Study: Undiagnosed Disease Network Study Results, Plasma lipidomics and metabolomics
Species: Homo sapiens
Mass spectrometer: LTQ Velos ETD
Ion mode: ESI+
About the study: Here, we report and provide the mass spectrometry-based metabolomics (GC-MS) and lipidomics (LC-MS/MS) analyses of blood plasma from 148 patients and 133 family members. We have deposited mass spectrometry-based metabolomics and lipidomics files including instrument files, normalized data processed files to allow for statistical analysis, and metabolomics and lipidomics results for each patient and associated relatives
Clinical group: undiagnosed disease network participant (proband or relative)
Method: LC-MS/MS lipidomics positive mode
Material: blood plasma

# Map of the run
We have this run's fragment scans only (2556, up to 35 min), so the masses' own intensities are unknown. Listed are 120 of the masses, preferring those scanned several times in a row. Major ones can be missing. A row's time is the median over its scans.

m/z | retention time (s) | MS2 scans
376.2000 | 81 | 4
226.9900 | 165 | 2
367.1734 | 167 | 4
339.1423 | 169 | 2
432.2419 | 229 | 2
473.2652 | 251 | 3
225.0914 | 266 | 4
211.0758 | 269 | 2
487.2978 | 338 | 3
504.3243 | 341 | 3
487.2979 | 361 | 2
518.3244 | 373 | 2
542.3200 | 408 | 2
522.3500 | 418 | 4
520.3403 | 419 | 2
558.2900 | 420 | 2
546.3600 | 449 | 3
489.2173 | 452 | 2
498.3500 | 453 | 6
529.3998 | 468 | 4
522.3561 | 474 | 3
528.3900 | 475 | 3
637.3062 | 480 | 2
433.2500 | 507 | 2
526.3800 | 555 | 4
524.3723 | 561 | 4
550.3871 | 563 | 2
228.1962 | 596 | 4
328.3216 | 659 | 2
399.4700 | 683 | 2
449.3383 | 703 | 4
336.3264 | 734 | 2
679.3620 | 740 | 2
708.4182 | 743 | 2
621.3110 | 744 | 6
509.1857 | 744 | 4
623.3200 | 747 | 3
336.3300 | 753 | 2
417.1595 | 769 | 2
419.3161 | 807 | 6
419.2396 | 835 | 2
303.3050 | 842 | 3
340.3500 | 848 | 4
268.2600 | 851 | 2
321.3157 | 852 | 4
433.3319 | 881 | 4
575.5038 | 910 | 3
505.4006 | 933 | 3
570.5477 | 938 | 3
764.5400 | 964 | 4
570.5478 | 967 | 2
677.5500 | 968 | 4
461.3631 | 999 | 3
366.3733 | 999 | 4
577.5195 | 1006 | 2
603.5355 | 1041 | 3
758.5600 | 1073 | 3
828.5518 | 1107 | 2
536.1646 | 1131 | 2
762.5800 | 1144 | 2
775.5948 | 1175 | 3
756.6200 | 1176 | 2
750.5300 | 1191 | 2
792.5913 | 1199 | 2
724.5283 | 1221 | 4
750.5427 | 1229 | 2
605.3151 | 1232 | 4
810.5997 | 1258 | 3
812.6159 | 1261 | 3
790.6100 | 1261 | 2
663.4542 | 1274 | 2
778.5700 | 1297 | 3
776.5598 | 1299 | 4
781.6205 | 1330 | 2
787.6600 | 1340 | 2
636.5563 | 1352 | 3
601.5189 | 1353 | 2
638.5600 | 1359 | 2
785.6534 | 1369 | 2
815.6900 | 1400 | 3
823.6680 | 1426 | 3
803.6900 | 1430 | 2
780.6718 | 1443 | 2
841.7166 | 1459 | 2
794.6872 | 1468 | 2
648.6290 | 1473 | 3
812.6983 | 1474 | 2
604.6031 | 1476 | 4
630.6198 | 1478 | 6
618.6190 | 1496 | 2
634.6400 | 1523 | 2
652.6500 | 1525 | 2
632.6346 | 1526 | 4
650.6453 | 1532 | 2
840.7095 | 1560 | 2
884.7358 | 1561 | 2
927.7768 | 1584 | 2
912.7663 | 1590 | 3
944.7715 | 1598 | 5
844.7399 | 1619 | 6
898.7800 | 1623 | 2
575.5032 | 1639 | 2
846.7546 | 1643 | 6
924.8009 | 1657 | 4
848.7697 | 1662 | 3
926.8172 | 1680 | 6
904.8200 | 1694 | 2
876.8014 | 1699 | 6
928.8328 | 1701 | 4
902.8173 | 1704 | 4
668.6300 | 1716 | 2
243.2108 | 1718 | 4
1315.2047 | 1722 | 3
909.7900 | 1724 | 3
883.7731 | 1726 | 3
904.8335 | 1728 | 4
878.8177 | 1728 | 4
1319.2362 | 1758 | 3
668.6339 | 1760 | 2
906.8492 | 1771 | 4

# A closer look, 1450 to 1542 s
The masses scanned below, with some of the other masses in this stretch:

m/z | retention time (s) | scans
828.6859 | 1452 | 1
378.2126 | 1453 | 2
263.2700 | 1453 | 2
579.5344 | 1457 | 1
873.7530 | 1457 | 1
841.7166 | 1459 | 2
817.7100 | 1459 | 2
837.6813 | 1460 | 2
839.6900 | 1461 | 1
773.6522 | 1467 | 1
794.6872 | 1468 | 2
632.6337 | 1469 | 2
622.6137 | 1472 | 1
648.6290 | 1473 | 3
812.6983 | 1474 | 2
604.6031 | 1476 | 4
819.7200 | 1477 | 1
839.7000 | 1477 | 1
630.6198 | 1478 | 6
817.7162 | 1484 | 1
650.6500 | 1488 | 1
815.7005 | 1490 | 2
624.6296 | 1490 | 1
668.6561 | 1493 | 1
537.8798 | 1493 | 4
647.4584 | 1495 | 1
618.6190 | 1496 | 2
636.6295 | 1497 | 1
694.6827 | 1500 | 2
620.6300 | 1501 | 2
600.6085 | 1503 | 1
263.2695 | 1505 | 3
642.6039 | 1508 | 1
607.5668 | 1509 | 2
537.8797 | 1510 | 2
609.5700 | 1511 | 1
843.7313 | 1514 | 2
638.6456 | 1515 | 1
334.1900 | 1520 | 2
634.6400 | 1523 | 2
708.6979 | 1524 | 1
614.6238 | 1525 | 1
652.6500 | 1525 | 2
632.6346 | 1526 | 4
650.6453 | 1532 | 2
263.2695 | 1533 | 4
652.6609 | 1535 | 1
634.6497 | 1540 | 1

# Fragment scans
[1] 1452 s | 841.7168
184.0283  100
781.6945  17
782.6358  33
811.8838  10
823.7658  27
Likely the lipid SM 44:2;O2 (C49H97N2O6P, [M+H]+). This scan alone may not settle the call.
Peak formulas, by exact mass: m/z 781.6945 C47H94N2O4P+ loss of C2H4O2 | m/z 184.0283 C8H9O3P+•

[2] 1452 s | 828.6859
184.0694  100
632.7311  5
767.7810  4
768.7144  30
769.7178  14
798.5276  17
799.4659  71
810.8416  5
Best ion formula, uncertain: C48H95NO7P+.

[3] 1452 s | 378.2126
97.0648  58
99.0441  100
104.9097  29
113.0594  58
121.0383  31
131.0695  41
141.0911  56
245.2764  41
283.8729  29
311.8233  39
Best ion formula, uncertain: C17H32NO8+. This scan alone may not settle the call.
Peak formulas, by exact mass: m/z 141.0911 C8H13O2+ | m/z 113.0594 C6H9O2+ | m/z 99.0441 C5H7O2+ | m/z 97.0648 C6H9O+

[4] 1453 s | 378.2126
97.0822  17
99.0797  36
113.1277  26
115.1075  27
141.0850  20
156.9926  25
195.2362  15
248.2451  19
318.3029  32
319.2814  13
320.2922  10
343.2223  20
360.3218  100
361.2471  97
Best ion formula, uncertain: C17H32NO8+. This scan alone may not settle the call.

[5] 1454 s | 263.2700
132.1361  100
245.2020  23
Best ion formula, uncertain: C14H35N2O2+. This scan alone may not settle the call. Some main peaks are unassigned, so the spectrum may be mixed.

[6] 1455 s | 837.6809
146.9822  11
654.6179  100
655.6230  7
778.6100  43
Likely the lipid SM 42:1;O2 (C47H95N2O6P, [M+Na]+).
Peak formulas, by exact mass: m/z 778.6100 C44H86NNaO6P+ loss of C3H9N | m/z 146.9822 C2H5NaO4P+

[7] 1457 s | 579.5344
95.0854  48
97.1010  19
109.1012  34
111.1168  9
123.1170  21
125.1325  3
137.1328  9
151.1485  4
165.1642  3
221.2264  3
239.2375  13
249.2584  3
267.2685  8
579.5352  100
Best ion formula, uncertain: C37H71O4+.
Peak formulas, by exact mass: m/z 579.5352 C37H71O4+ precursor | m/z 267.2685 C18H35O+ | m/z 249.2584 C18H33+ | m/z 239.2375 C16H31O+ | m/z 221.2264 C16H29+ | m/z 165.1642 C12H21+ | m/z 151.1485 C11H19+ | m/z 137.1328 C10H17+ | m/z 125.1325 C9H17+ | m/z 123.1170 C9H15+ | m/z 111.1168 C8H15+ | m/z 109.1012 C8H13+ | m/z 97.1010 C7H13+ | m/z 95.0854 C7H11+

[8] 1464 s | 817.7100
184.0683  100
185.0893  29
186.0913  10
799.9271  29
Best ion formula, uncertain: C47H98N2O6P+. This scan alone may not settle the call.

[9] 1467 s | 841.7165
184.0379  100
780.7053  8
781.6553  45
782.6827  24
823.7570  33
A weak lead: SM 44:1;O3, C49H99N2O7P, [M+H-H2O]+.
Peak formulas, by exact mass: m/z 782.6827 C47H93NO5P+ loss of C2H5NO | m/z 781.6553 C46H90N2O5P+ loss of C3H8O | m/z 184.0379 C4H11NO5P+

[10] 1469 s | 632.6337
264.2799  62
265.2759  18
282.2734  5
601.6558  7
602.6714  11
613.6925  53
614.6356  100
Ion formula C42H82NO2+; adduct and structure open. This scan alone may not settle the call. Some main peaks are unassigned, so the spectrum may be mixed.

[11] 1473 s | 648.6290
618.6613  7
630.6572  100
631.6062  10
Ion formula C42H82NO3+; adduct and structure open. This scan alone may not settle the call.

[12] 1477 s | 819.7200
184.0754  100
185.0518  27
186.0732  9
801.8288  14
Best ion formula, uncertain: C47H98N2O6P+. What was isolated is the M+2 isotope of that ion.

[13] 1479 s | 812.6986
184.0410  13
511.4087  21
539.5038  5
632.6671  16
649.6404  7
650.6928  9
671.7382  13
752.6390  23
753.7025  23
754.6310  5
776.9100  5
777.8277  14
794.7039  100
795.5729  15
Best ion formula, uncertain: C48H94NO8+.

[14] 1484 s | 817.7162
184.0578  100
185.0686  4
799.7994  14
Best ion formula, uncertain: C47H98N2O6P+. This scan alone may not settle the call. Some main peaks are unassigned, so the spectrum may be mixed.

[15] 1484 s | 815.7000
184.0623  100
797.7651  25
Ion formula C47H96N2O6P+; adduct and structure open. This scan alone may not settle the call.

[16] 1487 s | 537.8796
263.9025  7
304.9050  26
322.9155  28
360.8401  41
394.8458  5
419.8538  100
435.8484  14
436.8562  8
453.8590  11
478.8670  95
Reads as inorganic or metal-containing ion.

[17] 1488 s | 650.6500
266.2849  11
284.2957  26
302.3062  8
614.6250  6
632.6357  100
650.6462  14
A weak lead: Cer 42:1;O2, C42H83NO3, [M+H]+.
Peak formulas, by exact mass: m/z 650.6462 C42H84NO3+ precursor | m/z 632.6357 C42H82NO2+ loss of H2O | m/z 614.6250 C42H80NO+ loss of 2 H2O | m/z 302.3062 C18H40NO2+ | m/z 284.2957 C18H38NO+ | m/z 266.2849 C18H36N+

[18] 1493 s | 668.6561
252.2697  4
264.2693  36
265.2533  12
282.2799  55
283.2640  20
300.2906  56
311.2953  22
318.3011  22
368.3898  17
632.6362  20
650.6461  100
Likely the lipid Cer 42:0;O3 (C42H85NO4, [M+H]+).
Peak formulas, by exact mass: m/z 650.6461 C42H84NO3+ loss of H2O | m/z 632.6362 C42H82NO2+ loss of 2 H2O | m/z 368.3898 C24H50NO+ | m/z 318.3011 C18H40NO3+ | m/z 311.2953 C20H39O2+ | m/z 300.2906 C18H38NO2+ | m/z 283.2640 C18H35O2+ | m/z 282.2799 C18H36NO+ | m/z 265.2533 C18H33O+ | m/z 264.2693 C18H34N+ | m/z 252.2697 C17H34N+

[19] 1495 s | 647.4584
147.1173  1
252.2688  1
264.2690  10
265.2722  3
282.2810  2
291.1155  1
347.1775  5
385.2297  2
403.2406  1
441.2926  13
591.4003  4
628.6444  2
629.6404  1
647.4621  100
C42H64O3P+; most likely C42H63O3P as [M+H]+. No structure assigned.
Peak formulas, by exact mass: m/z 647.4621 C42H64O3P+ precursor | m/z 591.4003 C38H56O3P+ loss of C4H8 | m/z 403.2406 C24H36O3P+ | m/z 347.1775 C20H28O3P+ | m/z 147.1173 C11H15+

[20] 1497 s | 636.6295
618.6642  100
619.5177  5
Best ion formula, uncertain: C41H82NO3+. Some main peaks are unassigned, so the spectrum may be mixed.

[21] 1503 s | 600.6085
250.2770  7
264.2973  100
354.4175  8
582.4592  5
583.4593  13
Best ion formula, uncertain: C41H78NO+. This scan alone may not settle the call. Some main peaks are unassigned, so the spectrum may be mixed.

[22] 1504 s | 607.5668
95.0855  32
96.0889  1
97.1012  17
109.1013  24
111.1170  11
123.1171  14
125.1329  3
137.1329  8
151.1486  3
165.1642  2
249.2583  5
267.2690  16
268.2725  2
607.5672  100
Ion formula C39H75O4+; adduct and structure open.
Peak formulas, by exact mass: m/z 607.5672 C39H75O4+ precursor | m/z 267.2690 C18H35O+ | m/z 249.2583 C18H33+ | m/z 165.1642 C12H21+ | m/z 151.1486 C11H19+ | m/z 137.1329 C10H17+ | m/z 125.1329 C9H17+ | m/z 123.1171 C9H15+ | m/z 111.1170 C8H15+ | m/z 109.1013 C8H13+ | m/z 97.1012 C7H13+ | m/z 95.0855 C7H11+

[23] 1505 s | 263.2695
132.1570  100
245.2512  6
Best ion formula, uncertain: C14H35N2O2+. This scan alone may not settle the call. Some main peaks are unassigned, so the spectrum may be mixed.

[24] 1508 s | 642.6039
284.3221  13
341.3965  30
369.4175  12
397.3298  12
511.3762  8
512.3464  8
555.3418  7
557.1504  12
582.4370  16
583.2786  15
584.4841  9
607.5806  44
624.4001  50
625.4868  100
Best ion formula, uncertain: C39H80NO5+. This scan alone may not settle the call.

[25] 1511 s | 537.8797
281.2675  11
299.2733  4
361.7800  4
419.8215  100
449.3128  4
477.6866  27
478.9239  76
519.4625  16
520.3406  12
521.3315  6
Reads as inorganic or metal-containing ion.

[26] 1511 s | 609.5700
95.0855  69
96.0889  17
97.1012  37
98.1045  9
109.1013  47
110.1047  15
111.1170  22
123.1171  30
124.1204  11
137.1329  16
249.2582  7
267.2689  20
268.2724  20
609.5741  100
Fragments with one fitting formula: 137.1329 C10H17+, 123.1171 C9H15+, 111.1170 C8H15+, 109.1013 C8H13+, 97.1012 C7H13+, 95.0855 C7H11+. Candidate ion formulas, none certain: C41H73N2O+, score 0.11.

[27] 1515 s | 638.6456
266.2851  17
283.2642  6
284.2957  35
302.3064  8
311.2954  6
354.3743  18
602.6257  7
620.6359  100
Likely the lipid Cer 41:0;O2 (C41H83NO3, [M+H]+).
Peak formulas, by exact mass: m/z 620.6359 C41H82NO2+ loss of H2O | m/z 602.6257 C41H80NO+ loss of 2 H2O | m/z 354.3743 C23H48NO+ | m/z 311.2954 C20H39O2+ | m/z 302.3064 C18H40NO2+ | m/z 284.2957 C18H38NO+ | m/z 283.2642 C18H35O2+ | m/z 266.2851 C18H36N+

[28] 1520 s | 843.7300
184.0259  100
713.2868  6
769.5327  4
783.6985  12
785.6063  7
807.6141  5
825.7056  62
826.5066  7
Ion formula C49H100N2O6P+; adduct and structure open. This scan alone may not settle the call.

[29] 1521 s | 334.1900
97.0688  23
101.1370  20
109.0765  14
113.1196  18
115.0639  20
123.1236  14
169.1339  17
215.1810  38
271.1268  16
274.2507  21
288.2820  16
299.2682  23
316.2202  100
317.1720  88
Fragments with one fitting formula: 109.0765 C6H9N2+.

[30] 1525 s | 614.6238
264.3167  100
Best ion formula, uncertain: C42H80NO+. Another ion of the same compound would help confirm this. Some main peaks are unassigned, so the spectrum may be mixed.

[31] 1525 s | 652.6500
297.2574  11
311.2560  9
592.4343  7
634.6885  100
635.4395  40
Best ion formula, uncertain: C42H84NO3+. What was isolated is the M+2 isotope of that ion.

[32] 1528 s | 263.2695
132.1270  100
Best ion formula, uncertain: C14H35N2O2+. This scan alone may not settle the call.

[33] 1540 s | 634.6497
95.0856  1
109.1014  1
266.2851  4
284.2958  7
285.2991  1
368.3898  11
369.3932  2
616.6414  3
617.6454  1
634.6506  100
A weak lead: Cer 42:0;O2, C42H85NO3, [M+H-H2O]+.
Peak formulas, by exact mass: m/z 634.6506 C42H84NO2+ precursor | m/z 616.6414 C42H82NO+ loss of H2O | m/z 368.3898 C24H50NO+ | m/z 284.2958 C18H38NO+ | m/z 266.2851 C18H36N+ | m/z 109.1014 C8H13+ | m/z 95.0856 C7H11+

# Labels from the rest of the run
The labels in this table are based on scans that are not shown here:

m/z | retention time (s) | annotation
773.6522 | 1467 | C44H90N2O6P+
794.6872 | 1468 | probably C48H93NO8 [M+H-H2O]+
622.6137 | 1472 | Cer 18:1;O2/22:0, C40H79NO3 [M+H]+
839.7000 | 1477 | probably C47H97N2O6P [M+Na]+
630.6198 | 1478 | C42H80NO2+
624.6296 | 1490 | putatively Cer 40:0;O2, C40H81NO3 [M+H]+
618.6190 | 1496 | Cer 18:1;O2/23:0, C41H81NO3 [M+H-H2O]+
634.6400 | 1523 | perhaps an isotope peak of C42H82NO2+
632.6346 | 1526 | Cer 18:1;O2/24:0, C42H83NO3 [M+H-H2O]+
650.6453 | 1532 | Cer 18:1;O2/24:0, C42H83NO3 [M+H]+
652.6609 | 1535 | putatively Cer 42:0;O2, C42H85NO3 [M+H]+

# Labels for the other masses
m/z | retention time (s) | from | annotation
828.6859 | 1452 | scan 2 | tentatively C48H95NO7P+
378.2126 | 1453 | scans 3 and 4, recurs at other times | tentatively C17H32NO8+ (perhaps background, or a peak's tail)
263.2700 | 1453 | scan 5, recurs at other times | tentatively C14H35N2O2+ (the spectrum may be mixed) (perhaps background, or a peak's tail)
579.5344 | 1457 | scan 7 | tentatively C37H71O4+
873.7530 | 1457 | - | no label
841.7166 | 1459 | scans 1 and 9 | likely SM 44:2;O2, C49H97N2O6P [M+H]+
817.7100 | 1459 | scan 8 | tentatively C47H98N2O6P+
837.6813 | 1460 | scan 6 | likely SM 42:1;O2, C47H95N2O6P [M+Na]+
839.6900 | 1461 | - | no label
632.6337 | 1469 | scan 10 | probably C42H82NO2+ (the spectrum may be mixed)
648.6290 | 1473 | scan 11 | probably C42H82NO3+
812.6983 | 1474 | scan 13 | tentatively C48H94NO8+
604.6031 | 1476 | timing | probably [M+H-H2O]+ of the molecule that gives 622.6137 (Cer 18:1;O2/22:0)
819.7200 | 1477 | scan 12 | perhaps an isotope peak of C47H98N2O6P+
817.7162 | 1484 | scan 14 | tentatively C47H98N2O6P+ (the spectrum may be mixed)
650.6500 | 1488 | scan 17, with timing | tentatively Cer 42:1;O2, C42H83NO3 [M+H]+, though it may just be [M+H-H2O]+ of the molecule that gives 668.6561 (likely Cer 42:0;O3)
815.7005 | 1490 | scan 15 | probably C47H96N2O6P+
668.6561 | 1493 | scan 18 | likely Cer 42:0;O3, C42H85NO4 [M+H]+
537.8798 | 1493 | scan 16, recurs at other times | probably an inorganic or metal-containing ion (perhaps background, or a peak's tail)
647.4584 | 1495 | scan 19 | probably C42H63O3P [M+H]+
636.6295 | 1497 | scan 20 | tentatively C41H82NO3+ (the spectrum may be mixed)
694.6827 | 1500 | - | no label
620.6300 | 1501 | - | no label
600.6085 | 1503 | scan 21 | tentatively C41H78NO+ (the spectrum may be mixed)
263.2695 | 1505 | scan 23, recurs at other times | tentatively C14H35N2O2+ (the spectrum may be mixed) (perhaps background, or a peak's tail)
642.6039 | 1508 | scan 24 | tentatively C39H80NO5+
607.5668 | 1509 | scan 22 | C39H75O4+
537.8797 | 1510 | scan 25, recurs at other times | probably an inorganic or metal-containing ion (perhaps background, or a peak's tail)
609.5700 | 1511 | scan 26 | no label
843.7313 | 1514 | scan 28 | probably C49H100N2O6P+
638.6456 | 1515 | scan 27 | likely Cer 41:0;O2, C41H83NO3 [M+H]+
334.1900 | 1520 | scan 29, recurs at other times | no label (perhaps background, or a peak's tail)
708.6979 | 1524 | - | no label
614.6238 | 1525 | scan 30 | tentatively C42H80NO+ (the spectrum may be mixed)
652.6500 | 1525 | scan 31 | perhaps an isotope peak of C42H84NO3+
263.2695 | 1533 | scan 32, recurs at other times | tentatively C14H35N2O2+ (perhaps background, or a peak's tail)
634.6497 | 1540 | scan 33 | tentatively Cer 42:0;O2, C42H85NO3 [M+H-H2O]+

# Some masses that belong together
- At 1472 s, 2 masses probably come from one molecule, Cer 18:1;O2/22:0 (C40H79NO3): 622.6137 [M+H]+ and 604.6031 [M+H-H2O]+.